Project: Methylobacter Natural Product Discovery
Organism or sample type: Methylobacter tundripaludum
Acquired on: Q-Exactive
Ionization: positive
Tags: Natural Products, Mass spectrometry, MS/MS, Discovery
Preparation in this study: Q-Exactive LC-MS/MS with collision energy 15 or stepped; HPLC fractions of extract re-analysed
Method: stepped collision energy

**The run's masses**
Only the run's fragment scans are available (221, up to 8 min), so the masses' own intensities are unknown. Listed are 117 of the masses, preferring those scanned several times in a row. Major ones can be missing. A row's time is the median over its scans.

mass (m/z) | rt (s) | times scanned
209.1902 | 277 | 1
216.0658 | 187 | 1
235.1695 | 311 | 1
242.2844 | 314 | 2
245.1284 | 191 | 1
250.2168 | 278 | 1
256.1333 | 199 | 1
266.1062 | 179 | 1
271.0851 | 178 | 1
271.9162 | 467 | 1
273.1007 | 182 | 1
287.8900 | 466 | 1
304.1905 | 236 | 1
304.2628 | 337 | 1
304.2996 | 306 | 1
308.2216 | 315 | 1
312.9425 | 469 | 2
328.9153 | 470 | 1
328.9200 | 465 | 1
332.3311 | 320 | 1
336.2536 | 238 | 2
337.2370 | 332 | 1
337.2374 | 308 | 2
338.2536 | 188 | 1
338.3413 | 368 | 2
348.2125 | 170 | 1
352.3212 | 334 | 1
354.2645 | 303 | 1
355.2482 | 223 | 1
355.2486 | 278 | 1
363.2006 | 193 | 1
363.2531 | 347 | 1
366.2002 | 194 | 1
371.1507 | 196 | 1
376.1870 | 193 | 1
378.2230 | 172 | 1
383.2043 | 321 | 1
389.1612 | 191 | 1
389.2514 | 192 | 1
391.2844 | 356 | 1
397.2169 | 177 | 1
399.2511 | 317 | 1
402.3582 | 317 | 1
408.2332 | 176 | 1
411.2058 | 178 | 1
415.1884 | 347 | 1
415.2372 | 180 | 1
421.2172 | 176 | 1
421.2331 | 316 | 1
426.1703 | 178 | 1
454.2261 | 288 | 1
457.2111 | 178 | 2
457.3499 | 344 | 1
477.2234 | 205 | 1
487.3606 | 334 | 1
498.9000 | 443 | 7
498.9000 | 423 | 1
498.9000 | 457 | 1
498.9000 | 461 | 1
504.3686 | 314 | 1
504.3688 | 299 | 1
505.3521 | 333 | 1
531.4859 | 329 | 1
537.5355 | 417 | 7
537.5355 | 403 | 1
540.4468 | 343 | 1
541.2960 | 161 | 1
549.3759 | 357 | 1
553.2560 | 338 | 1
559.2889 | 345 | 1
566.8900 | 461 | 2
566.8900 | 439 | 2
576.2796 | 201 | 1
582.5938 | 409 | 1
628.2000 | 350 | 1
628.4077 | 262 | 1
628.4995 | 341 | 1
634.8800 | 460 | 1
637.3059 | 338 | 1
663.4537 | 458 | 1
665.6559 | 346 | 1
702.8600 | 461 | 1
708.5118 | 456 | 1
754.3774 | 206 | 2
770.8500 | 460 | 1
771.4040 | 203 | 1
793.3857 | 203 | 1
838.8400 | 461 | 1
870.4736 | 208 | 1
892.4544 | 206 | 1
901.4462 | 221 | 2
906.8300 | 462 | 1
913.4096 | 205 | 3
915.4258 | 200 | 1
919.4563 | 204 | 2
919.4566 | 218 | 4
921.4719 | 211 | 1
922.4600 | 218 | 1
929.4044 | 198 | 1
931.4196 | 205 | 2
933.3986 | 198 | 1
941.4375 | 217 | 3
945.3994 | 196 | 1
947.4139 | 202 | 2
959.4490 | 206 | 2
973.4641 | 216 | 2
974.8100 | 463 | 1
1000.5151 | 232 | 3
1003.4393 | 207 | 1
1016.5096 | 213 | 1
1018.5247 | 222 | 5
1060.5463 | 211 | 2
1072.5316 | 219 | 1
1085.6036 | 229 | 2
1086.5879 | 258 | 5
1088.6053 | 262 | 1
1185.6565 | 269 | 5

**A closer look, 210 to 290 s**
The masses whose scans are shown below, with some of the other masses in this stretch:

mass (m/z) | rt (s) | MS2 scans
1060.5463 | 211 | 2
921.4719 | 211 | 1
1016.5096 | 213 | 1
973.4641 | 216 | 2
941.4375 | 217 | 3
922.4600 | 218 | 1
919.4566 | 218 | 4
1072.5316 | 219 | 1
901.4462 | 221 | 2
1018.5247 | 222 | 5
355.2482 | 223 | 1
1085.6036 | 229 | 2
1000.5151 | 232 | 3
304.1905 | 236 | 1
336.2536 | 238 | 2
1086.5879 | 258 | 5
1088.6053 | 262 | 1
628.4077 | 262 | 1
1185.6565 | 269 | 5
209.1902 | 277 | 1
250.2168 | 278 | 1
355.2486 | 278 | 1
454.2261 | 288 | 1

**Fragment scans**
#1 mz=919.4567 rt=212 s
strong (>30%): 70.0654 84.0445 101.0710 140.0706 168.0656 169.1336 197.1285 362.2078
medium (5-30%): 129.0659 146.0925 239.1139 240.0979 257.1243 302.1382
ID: Low-mass fragments fit 168.0656 C8H10NO3+, 146.0925 C5H12N3O2+, 140.0706 C7H10NO2+, 129.0659 C5H9N2O2+, 101.0710 C4H9N2O+, 84.0445 C4H6NO+, 70.0654 C4H8N+. Commonly read as 84.0445 (glutamate or glutamine fragment), 70.0654 (proline immonium), though other structures fit.

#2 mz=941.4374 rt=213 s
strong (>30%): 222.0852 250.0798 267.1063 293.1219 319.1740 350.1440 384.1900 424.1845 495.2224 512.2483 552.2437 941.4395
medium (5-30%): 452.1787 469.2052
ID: Unassigned.

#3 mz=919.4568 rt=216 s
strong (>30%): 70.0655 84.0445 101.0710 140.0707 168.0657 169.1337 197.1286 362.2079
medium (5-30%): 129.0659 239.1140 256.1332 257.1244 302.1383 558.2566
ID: Low-mass fragments fit 169.1337 C9H17N2O+, 168.0657 C8H10NO3+, 140.0707 C7H10NO2+, 129.0659 C5H9N2O2+, 101.0710 C4H9N2O+, 84.0445 C4H6NO+, 70.0655 C4H8N+. Commonly read as 84.0445 (glutamate or glutamine fragment), 70.0655 (proline immonium), though other structures fit.

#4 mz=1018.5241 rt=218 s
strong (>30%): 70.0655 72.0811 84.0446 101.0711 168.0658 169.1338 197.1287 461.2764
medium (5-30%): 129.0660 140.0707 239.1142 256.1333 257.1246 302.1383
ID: Low-mass fragments fit 169.1338 C9H17N2O+, 168.0658 C8H10NO3+, 140.0707 C7H10NO2+, 129.0660 C5H9N2O2+, 101.0711 C4H9N2O+, 84.0446 C4H6NO+, 72.0811 C4H10N+, 70.0655 C4H8N+. Commonly read as 84.0446 (glutamate or glutamine fragment), 70.0655 (proline immonium), though other structures fit.

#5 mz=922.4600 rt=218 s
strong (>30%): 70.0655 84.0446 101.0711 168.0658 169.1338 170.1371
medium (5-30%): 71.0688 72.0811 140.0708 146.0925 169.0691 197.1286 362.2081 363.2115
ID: Low-mass fragments fit 169.1338 C9H17N2O+, 168.0658 C8H10NO3+, 140.0708 C7H10NO2+, 101.0711 C4H9N2O+, 84.0446 C4H6NO+, 72.0811 C4H10N+, 70.0655 C4H8N+. Commonly read as 84.0446 (glutamate or glutamine fragment), 70.0655 (proline immonium), though other structures fit.

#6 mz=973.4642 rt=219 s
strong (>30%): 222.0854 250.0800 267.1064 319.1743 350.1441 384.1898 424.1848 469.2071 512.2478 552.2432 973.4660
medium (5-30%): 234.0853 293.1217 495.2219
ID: No confident match or formula.

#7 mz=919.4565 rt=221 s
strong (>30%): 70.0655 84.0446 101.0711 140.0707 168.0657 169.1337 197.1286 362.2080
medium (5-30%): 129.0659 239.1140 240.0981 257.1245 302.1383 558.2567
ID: Low-mass fragments fit 169.1337 C9H17N2O+, 168.0657 C8H10NO3+, 140.0707 C7H10NO2+, 129.0659 C5H9N2O2+, 101.0711 C4H9N2O+, 84.0446 C4H6NO+, 70.0655 C4H8N+. Commonly read as 84.0446 (glutamate or glutamine fragment), 70.0655 (proline immonium), though other structures fit.

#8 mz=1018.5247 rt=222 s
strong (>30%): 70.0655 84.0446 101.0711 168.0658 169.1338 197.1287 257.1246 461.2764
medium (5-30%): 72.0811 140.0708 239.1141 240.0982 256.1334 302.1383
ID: Low-mass fragments fit 169.1338 C9H17N2O+, 168.0658 C8H10NO3+, 140.0708 C7H10NO2+, 101.0711 C4H9N2O+, 84.0446 C4H6NO+, 72.0811 C4H10N+, 70.0655 C4H8N+. Commonly read as 84.0446 (glutamate or glutamine fragment), 70.0655 (proline immonium), though other structures fit.

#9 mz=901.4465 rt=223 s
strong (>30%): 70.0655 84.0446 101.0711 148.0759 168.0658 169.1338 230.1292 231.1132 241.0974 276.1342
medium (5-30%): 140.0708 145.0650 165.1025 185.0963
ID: Low-mass fragments fit 169.1338 C9H17N2O+, 168.0658 C8H10NO3+, 165.1025 C9H13N2O+, 140.0708 C7H10NO2+, 101.0711 C4H9N2O+, 84.0446 C4H6NO+, 70.0655 C4H8N+. Commonly read as 84.0446 (glutamate or glutamine fragment), 70.0655 (proline immonium), though other structures fit.

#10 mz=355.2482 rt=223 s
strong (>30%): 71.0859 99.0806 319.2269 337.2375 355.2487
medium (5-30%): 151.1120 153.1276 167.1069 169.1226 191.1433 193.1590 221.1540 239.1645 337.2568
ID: The ion is best explained as C20H35O5+.
Peak assignments: 355.2487 = C20H35O5+ (precursor); 337.2375 = C20H33O4+ (H2O lost); 319.2269 = C20H31O3+ (2 H2O lost); 239.1645 = C14H23O3+; 221.1540 = C14H21O2+; 193.1590 = C13H21O+; 191.1433 = C13H19O+; 169.1226 = C10H17O2+; 167.1069 = C10H15O2+; 153.1276 = C10H17O+; 151.1120 = C10H15O+; 99.0806 = C6H11O+; 71.0859 = C5H11+

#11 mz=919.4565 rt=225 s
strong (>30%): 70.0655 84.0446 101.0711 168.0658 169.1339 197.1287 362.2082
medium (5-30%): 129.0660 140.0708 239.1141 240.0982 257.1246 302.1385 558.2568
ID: Low-mass fragments fit 169.1339 C9H17N2O+, 168.0658 C8H10NO3+, 140.0708 C7H10NO2+, 129.0660 C5H9N2O2+, 101.0711 C4H9N2O+, 84.0446 C4H6NO+, 70.0655 C4H8N+. Commonly read as 84.0446 (glutamate or glutamine fragment), 70.0655 (proline immonium), though other structures fit.

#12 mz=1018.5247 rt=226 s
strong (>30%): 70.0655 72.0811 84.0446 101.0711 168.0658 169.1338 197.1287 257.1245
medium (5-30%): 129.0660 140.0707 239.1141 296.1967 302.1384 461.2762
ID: Low-mass fragments fit 169.1338 C9H17N2O+, 168.0658 C8H10NO3+, 140.0707 C7H10NO2+, 129.0660 C5H9N2O2+, 101.0711 C4H9N2O+, 84.0446 C4H6NO+, 72.0811 C4H10N+, 70.0655 C4H8N+. Commonly read as 84.0446 (glutamate or glutamine fragment), 70.0655 (proline immonium), though other structures fit.

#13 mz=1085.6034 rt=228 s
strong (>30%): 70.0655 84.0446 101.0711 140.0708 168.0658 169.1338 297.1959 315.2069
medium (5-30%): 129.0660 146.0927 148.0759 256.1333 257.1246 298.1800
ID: Low-mass fragments fit 169.1338 C9H17N2O+, 168.0658 C8H10NO3+, 140.0708 C7H10NO2+, 129.0660 C5H9N2O2+, 101.0711 C4H9N2O+, 84.0446 C4H6NO+, 70.0655 C4H8N+. Commonly read as 84.0446 (glutamate or glutamine fragment), 70.0655 (proline immonium), though other structures fit.

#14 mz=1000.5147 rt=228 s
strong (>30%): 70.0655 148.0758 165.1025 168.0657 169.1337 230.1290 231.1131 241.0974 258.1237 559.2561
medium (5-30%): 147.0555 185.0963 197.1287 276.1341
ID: Low-mass fragments fit 169.1337 C9H17N2O+, 168.0657 C8H10NO3+, 165.1025 C9H13N2O+, 70.0655 C4H8N+. Commonly read as 70.0655 (proline immonium), though other structures fit.

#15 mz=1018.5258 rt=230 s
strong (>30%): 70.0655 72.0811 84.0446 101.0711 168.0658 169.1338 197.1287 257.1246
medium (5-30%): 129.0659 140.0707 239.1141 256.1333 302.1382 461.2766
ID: Low-mass fragments fit 169.1338 C9H17N2O+, 168.0658 C8H10NO3+, 140.0707 C7H10NO2+, 129.0659 C5H9N2O2+, 101.0711 C4H9N2O+, 84.0446 C4H6NO+, 72.0811 C4H10N+, 70.0655 C4H8N+. Commonly read as 84.0446 (glutamate or glutamine fragment), 70.0655 (proline immonium), though other structures fit.

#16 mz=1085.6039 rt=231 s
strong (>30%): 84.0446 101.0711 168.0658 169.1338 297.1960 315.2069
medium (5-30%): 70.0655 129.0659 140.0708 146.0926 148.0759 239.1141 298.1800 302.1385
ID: Low-mass fragments fit 169.1338 C9H17N2O+, 168.0658 C8H10NO3+, 140.0708 C7H10NO2+, 129.0659 C5H9N2O2+, 101.0711 C4H9N2O+, 84.0446 C4H6NO+, 70.0655 C4H8N+. Commonly read as 84.0446 (glutamate or glutamine fragment), 70.0655 (proline immonium), though other structures fit.

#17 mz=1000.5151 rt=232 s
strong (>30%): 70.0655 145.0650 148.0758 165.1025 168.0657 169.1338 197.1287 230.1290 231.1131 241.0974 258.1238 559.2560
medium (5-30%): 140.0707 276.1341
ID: Low-mass fragments fit 169.1338 C9H17N2O+, 168.0657 C8H10NO3+, 165.1025 C9H13N2O+, 140.0707 C7H10NO2+, 70.0655 C4H8N+. Commonly read as 70.0655 (proline immonium), though other structures fit.

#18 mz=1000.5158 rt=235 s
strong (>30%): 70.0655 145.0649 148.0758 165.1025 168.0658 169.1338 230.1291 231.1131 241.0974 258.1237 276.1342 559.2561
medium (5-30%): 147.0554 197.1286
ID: Low-mass fragments fit 169.1338 C9H17N2O+, 168.0658 C8H10NO3+, 165.1025 C9H13N2O+, 70.0655 C4H8N+. Commonly read as 70.0655 (proline immonium), though other structures fit.

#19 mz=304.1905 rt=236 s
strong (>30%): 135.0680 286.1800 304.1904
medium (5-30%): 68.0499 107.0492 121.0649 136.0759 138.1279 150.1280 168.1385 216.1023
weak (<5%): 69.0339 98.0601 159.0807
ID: Composition C18H26NO3+; not identified further. (p = 0.95).
Peak assignments: 304.1904 = C18H26NO3+ (precursor); 286.1800 = C18H24NO2+ (H2O lost); 216.1023 = C13H14NO2+ (C5H12O lost); 168.1385 = C10H18NO+; 159.0807 = C11H11O+; 150.1280 = C10H16N+; 138.1279 = C9H16N+; 136.0759 = C8H10NO+; 135.0680 = C8H9NO+•; 121.0649 = C8H9O+; 107.0492 = C7H7O+; 98.0601 = C5H8NO+; 69.0339 = C4H5O+; 68.0499 = C4H6N+

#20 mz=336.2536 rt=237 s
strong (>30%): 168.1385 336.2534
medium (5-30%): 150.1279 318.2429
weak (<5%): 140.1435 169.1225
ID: Composition C20H34NO3+; not identified further. (p = 1.00).
Peak assignments: 336.2534 = C20H34NO3+ (precursor); 318.2429 = C20H32NO2+ (H2O lost); 169.1225 = C10H17O2+; 168.1385 = C10H18NO+; 150.1279 = C10H16N+; 140.1435 = C9H18N+

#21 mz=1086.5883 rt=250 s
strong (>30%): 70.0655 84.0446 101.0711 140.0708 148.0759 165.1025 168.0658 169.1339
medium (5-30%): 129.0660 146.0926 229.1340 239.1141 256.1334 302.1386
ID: Low-mass fragments fit 169.1339 C9H17N2O+, 168.0658 C8H10NO3+, 165.1025 C9H13N2O+, 140.0708 C7H10NO2+, 129.0660 C5H9N2O2+, 101.0711 C4H9N2O+, 84.0446 C4H6NO+, 70.0655 C4H8N+. Commonly read as 84.0446 (glutamate or glutamine fragment), 70.0655 (proline immonium), though other structures fit.

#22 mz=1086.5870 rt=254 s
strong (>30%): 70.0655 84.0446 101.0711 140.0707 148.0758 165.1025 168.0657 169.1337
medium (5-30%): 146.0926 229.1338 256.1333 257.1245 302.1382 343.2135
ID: Low-mass fragments fit 169.1337 C9H17N2O+, 168.0657 C8H10NO3+, 165.1025 C9H13N2O+, 140.0707 C7H10NO2+, 101.0711 C4H9N2O+, 84.0446 C4H6NO+, 70.0655 C4H8N+. Commonly read as 84.0446 (glutamate or glutamine fragment), 70.0655 (proline immonium), though other structures fit.

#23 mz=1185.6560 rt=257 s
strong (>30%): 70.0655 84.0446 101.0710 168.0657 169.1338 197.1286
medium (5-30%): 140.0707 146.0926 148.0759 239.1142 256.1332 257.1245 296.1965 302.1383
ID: Low-mass fragments fit 169.1338 C9H17N2O+, 168.0657 C8H10NO3+, 140.0707 C7H10NO2+, 101.0710 C4H9N2O+, 84.0446 C4H6NO+, 70.0655 C4H8N+. Commonly read as 84.0446 (glutamate or glutamine fragment), 70.0655 (proline immonium), though other structures fit.

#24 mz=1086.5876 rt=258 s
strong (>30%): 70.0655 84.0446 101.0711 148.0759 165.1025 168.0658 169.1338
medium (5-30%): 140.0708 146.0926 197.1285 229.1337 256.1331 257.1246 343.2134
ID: Low-mass fragments fit 169.1338 C9H17N2O+, 168.0658 C8H10NO3+, 165.1025 C9H13N2O+, 140.0708 C7H10NO2+, 101.0711 C4H9N2O+, 84.0446 C4H6NO+, 70.0655 C4H8N+. Commonly read as 84.0446 (glutamate or glutamine fragment), 70.0655 (proline immonium), though other structures fit.

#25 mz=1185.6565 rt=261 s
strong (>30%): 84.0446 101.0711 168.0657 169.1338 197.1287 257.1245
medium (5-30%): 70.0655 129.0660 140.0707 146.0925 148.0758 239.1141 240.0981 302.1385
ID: Low-mass fragments fit 169.1338 C9H17N2O+, 168.0657 C8H10NO3+, 140.0707 C7H10NO2+, 129.0660 C5H9N2O2+, 101.0711 C4H9N2O+, 84.0446 C4H6NO+, 70.0655 C4H8N+. Commonly read as 84.0446 (glutamate or glutamine fragment), 70.0655 (proline immonium), though other structures fit.

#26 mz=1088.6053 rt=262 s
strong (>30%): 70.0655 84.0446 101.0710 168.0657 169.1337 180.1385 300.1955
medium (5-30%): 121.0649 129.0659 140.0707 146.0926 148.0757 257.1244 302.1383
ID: Low-mass fragments fit 169.1337 C9H17N2O+, 168.0657 C8H10NO3+, 140.0707 C7H10NO2+, 129.0659 C5H9N2O2+, 121.0649 C8H9O+, 101.0710 C4H9N2O+, 84.0446 C4H6NO+, 70.0655 C4H8N+. Commonly read as 84.0446 (glutamate or glutamine fragment), 70.0655 (proline immonium), though other structures fit.

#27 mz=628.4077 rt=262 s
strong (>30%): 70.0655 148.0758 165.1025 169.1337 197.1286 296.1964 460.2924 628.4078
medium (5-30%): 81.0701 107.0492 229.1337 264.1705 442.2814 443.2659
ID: Best ion formula, uncertain: C34H54N5O6+. (p = 0.51).
Peak assignments: 628.4078 = C34H54N5O6+ (precursor); 460.2924 = C24H38N5O4+; 443.2659 = C24H35N4O4+; 442.2814 = C24H36N5O3+; 296.1964 = C15H26N3O3+; 264.1705 = C14H22N3O2+; 229.1337 = C14H17N2O+; 197.1286 = C10H17N2O2+; 169.1337 = C9H17N2O+; 165.1025 = C9H13N2O+; 148.0758 = C9H10NO+; 107.0492 = C7H7O+; 81.0701 = C6H9+; 70.0655 = C4H8N+

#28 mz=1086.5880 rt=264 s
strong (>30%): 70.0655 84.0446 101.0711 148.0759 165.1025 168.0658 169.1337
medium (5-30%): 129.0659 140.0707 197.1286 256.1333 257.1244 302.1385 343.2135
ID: Low-mass fragments fit 169.1337 C9H17N2O+, 168.0658 C8H10NO3+, 165.1025 C9H13N2O+, 140.0707 C7H10NO2+, 129.0659 C5H9N2O2+, 101.0711 C4H9N2O+, 84.0446 C4H6NO+, 70.0655 C4H8N+. Commonly read as 84.0446 (glutamate or glutamine fragment), 70.0655 (proline immonium), though other structures fit.

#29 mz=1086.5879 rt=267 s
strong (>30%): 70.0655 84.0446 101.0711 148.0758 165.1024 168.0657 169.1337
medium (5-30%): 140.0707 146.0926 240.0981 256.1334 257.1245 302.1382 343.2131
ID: Low-mass fragments fit 169.1337 C9H17N2O+, 168.0657 C8H10NO3+, 165.1024 C9H13N2O+, 140.0707 C7H10NO2+, 101.0711 C4H9N2O+, 84.0446 C4H6NO+, 70.0655 C4H8N+. Commonly read as 84.0446 (glutamate or glutamine fragment), 70.0655 (proline immonium), though other structures fit.

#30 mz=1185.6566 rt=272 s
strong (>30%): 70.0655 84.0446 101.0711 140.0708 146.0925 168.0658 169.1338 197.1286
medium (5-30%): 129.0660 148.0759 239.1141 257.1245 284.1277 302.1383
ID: Low-mass fragments fit 169.1338 C9H17N2O+, 168.0658 C8H10NO3+, 140.0708 C7H10NO2+, 129.0660 C5H9N2O2+, 101.0711 C4H9N2O+, 84.0446 C4H6NO+, 70.0655 C4H8N+. Commonly read as 84.0446 (glutamate or glutamine fragment), 70.0655 (proline immonium), though other structures fit.

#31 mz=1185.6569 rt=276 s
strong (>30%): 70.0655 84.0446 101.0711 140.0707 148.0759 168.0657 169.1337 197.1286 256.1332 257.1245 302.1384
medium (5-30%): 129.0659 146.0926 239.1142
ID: Low-mass fragments fit 169.1337 C9H17N2O+, 168.0657 C8H10NO3+, 140.0707 C7H10NO2+, 129.0659 C5H9N2O2+, 101.0711 C4H9N2O+, 84.0446 C4H6NO+, 70.0655 C4H8N+. Commonly read as 84.0446 (glutamate or glutamine fragment), 70.0655 (proline immonium), though other structures fit.

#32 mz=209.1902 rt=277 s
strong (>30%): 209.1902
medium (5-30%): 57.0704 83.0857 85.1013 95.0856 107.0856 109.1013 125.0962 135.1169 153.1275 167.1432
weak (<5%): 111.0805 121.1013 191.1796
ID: Composition C14H25O+; not identified further. (p = 1.00).
Peak assignments: 209.1902 = C14H25O+ (precursor); 191.1796 = C14H23+ (H2O lost); 167.1432 = C11H19O+ (C3H6 lost); 153.1275 = C10H17O+ (C4H8 lost); 135.1169 = C10H15+ (C4H10O lost); 125.0962 = C8H13O+ (C6H12 lost); 121.1013 = C9H13+ (C5H12O lost); 111.0805 = C7H11O+ (C7H14 lost); 109.1013 = C8H13+; 107.0856 = C8H11+; 95.0856 = C7H11+; 85.1013 = C6H13+; 83.0857 = C6H11+; 57.0704 = C4H9+

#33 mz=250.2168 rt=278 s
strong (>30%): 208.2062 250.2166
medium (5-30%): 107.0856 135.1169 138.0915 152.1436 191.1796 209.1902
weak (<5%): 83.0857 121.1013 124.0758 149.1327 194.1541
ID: Composition C16H28NO+; not identified further. (p = 0.99).
Peak assignments: 250.2166 = C16H28NO+ (precursor); 209.1902 = C14H25O+ (C2H3N lost); 208.2062 = C14H26N+ (C2H2O lost); 194.1541 = C12H20NO+ (C4H8 lost); 191.1796 = C14H23+ (C2H5NO lost); 152.1436 = C10H18N+ (C6H10O lost); 149.1327 = C11H17+; 138.0915 = C8H12NO+; 135.1169 = C10H15+; 124.0758 = C7H10NO+; 121.1013 = C9H13+; 107.0856 = C8H11+; 83.0857 = C6H11+

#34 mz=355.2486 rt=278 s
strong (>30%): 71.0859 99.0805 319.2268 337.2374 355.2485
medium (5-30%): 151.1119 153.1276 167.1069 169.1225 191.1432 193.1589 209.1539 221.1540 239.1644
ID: Precursor ion composition C20H35O5+; no structure assigned.
Peak assignments: 355.2485 = C20H35O5+ (precursor); 337.2374 = C20H33O4+ (H2O lost); 319.2268 = C20H31O3+ (2 H2O lost); 239.1644 = C14H23O3+; 221.1540 = C14H21O2+; 209.1539 = C13H21O2+; 193.1589 = C13H21O+; 191.1432 = C13H19O+; 169.1225 = C10H17O2+; 167.1069 = C10H15O2+; 153.1276 = C10H17O+; 151.1119 = C10H15O+; 99.0805 = C6H11O+; 71.0859 = C5H11+

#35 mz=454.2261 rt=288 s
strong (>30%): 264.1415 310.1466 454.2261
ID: Formula candidates: C23H36NO6S+, score 0.83. Top candidate: [M+H]+ of C23H35NO6S. Assuming C23H36NO6S+: fragment formulas: 310.1466 C16H24NO3S+, 264.1415 C15H22NOS+.

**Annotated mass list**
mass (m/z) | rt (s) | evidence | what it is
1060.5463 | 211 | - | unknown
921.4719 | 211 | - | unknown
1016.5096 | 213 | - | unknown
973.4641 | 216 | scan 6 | unknown
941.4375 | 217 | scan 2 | unknown
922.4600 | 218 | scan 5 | unknown
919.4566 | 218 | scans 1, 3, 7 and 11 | unknown
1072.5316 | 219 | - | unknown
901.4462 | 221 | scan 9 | unknown
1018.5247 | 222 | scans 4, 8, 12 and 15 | unknown
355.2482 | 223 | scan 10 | C20H35O5+
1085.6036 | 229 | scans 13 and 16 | unknown
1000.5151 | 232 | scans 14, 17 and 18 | unknown
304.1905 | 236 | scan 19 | C18H26NO3+
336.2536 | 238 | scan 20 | C20H34NO3+
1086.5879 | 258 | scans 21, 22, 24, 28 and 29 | unknown
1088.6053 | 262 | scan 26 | unknown
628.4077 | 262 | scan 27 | tentatively C34H54N5O6+
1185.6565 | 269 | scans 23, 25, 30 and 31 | unknown
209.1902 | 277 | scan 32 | C14H25O+
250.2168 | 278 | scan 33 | C16H28NO+
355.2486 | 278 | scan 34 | C20H35O5+
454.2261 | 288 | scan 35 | unknown